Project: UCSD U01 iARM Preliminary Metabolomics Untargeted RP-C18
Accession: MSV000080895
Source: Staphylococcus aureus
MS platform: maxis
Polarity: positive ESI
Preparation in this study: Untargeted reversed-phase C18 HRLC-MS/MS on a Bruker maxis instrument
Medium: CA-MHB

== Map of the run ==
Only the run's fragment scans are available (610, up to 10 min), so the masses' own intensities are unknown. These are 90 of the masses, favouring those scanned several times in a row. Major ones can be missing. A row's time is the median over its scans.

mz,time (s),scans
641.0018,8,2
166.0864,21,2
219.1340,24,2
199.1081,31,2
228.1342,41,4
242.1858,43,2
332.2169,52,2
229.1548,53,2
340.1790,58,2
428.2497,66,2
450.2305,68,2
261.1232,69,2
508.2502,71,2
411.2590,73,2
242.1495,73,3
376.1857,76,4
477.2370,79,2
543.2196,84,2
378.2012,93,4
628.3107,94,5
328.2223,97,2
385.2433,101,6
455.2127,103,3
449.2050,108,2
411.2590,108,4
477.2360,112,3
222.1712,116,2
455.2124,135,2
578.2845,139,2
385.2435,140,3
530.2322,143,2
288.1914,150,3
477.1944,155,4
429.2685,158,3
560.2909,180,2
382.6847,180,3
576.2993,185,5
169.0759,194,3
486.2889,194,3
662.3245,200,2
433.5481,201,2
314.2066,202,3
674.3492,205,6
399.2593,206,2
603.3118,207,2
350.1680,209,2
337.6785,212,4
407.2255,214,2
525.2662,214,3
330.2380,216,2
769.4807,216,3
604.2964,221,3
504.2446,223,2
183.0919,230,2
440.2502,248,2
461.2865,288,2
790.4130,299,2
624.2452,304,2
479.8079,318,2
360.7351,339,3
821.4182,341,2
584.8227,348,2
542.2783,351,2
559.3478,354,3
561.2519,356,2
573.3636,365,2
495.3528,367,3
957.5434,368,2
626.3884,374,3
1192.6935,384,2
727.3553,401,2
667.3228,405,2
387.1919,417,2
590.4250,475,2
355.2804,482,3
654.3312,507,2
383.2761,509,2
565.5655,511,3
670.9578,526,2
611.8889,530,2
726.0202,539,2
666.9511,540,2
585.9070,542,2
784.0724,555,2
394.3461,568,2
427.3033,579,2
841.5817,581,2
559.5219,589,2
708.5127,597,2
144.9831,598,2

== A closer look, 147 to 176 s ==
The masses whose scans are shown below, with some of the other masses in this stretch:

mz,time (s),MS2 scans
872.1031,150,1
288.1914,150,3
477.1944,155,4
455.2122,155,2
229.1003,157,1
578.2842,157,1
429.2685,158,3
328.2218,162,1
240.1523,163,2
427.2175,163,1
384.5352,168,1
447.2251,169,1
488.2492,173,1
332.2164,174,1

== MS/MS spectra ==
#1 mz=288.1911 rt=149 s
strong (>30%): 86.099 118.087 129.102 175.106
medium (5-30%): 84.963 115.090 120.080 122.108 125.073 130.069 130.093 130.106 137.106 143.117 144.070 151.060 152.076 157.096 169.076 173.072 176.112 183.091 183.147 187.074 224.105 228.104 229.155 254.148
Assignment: Likely formula C13H25N3O4 ([M+H]+, ion C13H26N3O4+). A better scan would help confirm this.
Candidates for C13H25N3O4 [M+H]+, with the chance of each: Leu-Gly-Val, CC(C)CC(N)C(=O)NCC(=O)NC(C(=O)O)C(C)C 15%; Gly-Ile-Val, CCC(C)C(NC(=O)CN)C(=O)NC(C(=O)O)C(C)C 7%; Gly-Val-Ile, CCC(C)C(NC(=O)C(NC(=O)CN)C(C)C)C(=O)O 5%; Ile-Gly-Val, CCC(C)C(N)C(=O)NCC(=O)NC(C(=O)O)C(C)C 4%; Gly-Leu-Val, CC(C)CC(NC(=O)CN)C(=O)NC(C(=O)O)C(C)C 4%; something else 65%

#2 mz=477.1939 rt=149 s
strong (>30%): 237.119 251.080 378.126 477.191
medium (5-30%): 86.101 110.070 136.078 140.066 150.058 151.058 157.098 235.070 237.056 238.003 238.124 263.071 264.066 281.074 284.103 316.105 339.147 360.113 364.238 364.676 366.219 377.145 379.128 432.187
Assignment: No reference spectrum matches. No formula scored well.

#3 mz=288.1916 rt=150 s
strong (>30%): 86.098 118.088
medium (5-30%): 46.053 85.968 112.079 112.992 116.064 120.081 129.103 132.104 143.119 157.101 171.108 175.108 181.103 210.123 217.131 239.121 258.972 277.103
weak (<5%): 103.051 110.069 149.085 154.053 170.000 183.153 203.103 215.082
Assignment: Likely formula C13H25N3O4 ([M+H]+, ion C13H26N3O4+). A better scan would help confirm this.
Candidates for C13H25N3O4 [M+H]+, with the chance of each: Leu-Gly-Val, CC(C)CC(N)C(=O)NCC(=O)NC(C(=O)O)C(C)C 15%; Gly-Ile-Val, CCC(C)C(NC(=O)CN)C(=O)NC(C(=O)O)C(C)C 7%; Gly-Val-Ile, CCC(C)C(NC(=O)C(NC(=O)CN)C(C)C)C(=O)O 5%; Ile-Gly-Val, CCC(C)C(N)C(=O)NCC(=O)NC(C(=O)O)C(C)C 4%; Gly-Leu-Val, CC(C)CC(NC(=O)CN)C(=O)NC(C(=O)O)C(C)C 4%; something else 65%

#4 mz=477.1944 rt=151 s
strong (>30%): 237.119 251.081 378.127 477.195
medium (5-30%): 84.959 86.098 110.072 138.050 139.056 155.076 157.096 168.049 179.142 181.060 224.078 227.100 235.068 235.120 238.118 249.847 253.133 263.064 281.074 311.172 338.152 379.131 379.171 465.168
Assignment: Likely formula C20H30N4O8 ([M+Na]+, ion C20H30N4NaO8+). Likely class: Polypeptides. A better scan would help confirm this.
Candidates for C20H30N4O8 [M+Na]+, with the chance of each: CC(C)C(NC(=O)C1CCCN1C(=O)C(CCC(=O)O)NC(=O)C1CCC(=O)N1)C(=O)O (in silico) 17%; something else 83%

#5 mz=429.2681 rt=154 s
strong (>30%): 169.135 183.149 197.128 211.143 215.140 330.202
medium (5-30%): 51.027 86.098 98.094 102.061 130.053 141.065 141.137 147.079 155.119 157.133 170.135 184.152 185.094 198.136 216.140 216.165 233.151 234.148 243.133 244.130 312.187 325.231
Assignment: Tentative composition C20H37N4O6+. A better scan would help confirm this.

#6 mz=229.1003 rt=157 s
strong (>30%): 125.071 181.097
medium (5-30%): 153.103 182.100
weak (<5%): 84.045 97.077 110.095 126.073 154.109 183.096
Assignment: Tentatively cyclo(methionylpropyl), CSCCC1NC(=O)C2CCCN2C1=O or a related isomer (C10H16N2O2S, [M+H]+).

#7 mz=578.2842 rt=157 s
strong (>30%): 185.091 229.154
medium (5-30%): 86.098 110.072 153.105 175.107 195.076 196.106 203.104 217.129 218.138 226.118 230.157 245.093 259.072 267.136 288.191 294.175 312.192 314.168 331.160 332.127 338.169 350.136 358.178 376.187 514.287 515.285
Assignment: Fragment formulas: 288.191 C13H26N3O4+, 229.154 C11H21N2O3+, 203.104 C8H15N2O4+, 110.072 C5H8N3+. Likely formula C24H43N5O9S ([M+H]+, ion C24H44N5O9S+).

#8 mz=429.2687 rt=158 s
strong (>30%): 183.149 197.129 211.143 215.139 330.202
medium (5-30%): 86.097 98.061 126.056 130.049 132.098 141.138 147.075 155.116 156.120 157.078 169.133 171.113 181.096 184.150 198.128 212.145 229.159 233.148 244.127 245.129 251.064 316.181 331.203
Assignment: The ion is C20H37N4O6+. Likely class: Polypeptides. A better scan would help confirm this.

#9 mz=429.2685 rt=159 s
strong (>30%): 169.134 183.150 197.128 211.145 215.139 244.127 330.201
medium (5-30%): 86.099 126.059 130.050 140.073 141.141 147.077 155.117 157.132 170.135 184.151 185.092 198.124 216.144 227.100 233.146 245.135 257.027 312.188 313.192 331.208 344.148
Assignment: The ion is C20H37N4O6+. Likely class: Polypeptides. A better scan would help confirm this.

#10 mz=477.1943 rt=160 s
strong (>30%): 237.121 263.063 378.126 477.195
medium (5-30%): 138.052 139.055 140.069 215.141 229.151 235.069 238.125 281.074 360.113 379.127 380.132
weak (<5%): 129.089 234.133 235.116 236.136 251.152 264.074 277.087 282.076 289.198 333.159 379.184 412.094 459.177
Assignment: Likely formula C20H30N4O8 ([M+Na]+, ion C20H30N4NaO8+).
Candidates for C20H30N4O8 [M+Na]+, with the chance of each: CC(C)C(NC(=O)C1CCCN1C(=O)C(CCC(=O)O)NC(=O)C1CCC(=O)N1)C(=O)O (in silico) 21%; something else 79%

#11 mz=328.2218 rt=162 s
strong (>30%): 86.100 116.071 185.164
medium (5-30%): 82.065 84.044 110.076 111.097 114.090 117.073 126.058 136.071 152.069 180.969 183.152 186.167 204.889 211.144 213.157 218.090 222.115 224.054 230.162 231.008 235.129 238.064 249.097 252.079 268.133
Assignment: Likely formula C16H29N3O4 ([M+H]+, ion C16H30N3O4+). Likely class: Carboxylic acids and derivatives.
Candidates for C16H29N3O4 [M+H]+, with the chance of each: Ile-Val-Pro, CCC(C)C(N)C(=O)NC(C(=O)N1CCCC1C(=O)O)C(C)C 19%; Leu-Val-Pro, CC(C)CC(N)C(=O)NC(C(=O)N1CCCC1C(=O)O)C(C)C 16%; Val-Ile-Pro, CCC(C)C(NC(=O)C(N)C(C)C)C(=O)N1CCCC1C(=O)O 12%; Val-Leu-Pro, CC(C)CC(NC(=O)C(N)C(C)C)C(=O)N1CCCC1C(=O)O 12%; something else 41%

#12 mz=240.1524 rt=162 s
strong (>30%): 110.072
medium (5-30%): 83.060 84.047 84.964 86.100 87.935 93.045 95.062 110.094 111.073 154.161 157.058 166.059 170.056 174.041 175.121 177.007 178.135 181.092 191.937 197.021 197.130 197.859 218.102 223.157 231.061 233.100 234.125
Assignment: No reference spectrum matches. No formula scored well. By mass alone: 154.161 C10H20N+, 95.062 C5H7N2+.

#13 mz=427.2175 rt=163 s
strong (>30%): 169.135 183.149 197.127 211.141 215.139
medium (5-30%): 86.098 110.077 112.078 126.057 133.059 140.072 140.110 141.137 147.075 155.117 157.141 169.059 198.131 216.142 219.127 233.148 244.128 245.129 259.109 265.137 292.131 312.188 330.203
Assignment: Tentative composition C19H31N4O7+. A better scan would help confirm this.

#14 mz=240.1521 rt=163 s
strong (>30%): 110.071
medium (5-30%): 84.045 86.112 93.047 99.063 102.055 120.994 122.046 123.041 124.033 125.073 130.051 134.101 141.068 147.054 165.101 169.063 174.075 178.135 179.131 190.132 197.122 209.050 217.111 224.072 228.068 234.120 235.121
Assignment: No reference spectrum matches. No formula scored well.

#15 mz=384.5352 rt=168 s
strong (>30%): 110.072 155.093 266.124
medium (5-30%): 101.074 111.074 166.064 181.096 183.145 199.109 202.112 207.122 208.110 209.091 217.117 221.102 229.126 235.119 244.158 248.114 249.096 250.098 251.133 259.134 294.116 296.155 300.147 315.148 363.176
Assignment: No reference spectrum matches. No formula scored well.

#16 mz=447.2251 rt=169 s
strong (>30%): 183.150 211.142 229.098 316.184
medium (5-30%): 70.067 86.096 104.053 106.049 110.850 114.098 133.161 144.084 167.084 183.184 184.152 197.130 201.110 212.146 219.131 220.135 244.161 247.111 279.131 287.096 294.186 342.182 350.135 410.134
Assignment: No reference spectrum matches. No formula scored well. By mass alone: 106.049 C3H8NO3+, 86.096 C5H12N+, 70.067 C4H8N+.

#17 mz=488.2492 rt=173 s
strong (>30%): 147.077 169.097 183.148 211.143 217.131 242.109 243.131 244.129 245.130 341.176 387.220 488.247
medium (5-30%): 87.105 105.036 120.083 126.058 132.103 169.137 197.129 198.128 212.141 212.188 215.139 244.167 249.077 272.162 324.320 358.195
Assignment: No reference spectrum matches. No formula scored well.

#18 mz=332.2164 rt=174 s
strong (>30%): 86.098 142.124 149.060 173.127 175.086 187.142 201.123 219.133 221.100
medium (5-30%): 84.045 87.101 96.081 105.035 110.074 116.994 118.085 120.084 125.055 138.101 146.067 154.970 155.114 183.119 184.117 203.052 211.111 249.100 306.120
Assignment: Likely formula C15H29N3O5 ([M+H]+, ion C15H30N3O5+). A better scan would help confirm this.
Candidates for C15H29N3O5 [M+H]+, with the chance of each: Leu-Thr-Val, CC(C)CC(N)C(=O)NC(C(=O)NC(C(=O)O)C(C)C)C(C)O 6%; Ile-Thr-Val, CCC(C)C(N)C(=O)NC(C(=O)NC(C(=O)O)C(C)C)C(C)O 4%; something else 90%

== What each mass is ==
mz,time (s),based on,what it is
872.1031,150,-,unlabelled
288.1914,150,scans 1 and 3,probably C13H25N3O4 [M+H]+
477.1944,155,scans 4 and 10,probably C20H30N4O8 [M+Na]+
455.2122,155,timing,probably [M+H]+ of the molecule that gives 477.1944 (C20H30N4O8)
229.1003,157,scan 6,"tentatively cyclo(methionylpropyl) or an isomer, C10H16N2O2S [M+H]+"
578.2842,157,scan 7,probably C24H43N5O9S [M+H]+
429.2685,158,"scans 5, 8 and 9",tentatively C20H37N4O6+
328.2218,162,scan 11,probably C16H29N3O4 [M+H]+
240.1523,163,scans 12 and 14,unlabelled
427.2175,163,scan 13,tentatively C19H31N4O7+
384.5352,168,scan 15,unlabelled
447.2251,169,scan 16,unlabelled
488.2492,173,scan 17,unlabelled
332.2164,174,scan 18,probably C15H29N3O5 [M+H]+

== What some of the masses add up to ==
- At 155 s, 2 masses probably come from one molecule, C20H30N4O8: 477.1944 [M+Na]+ and 455.2122 [M+H]+.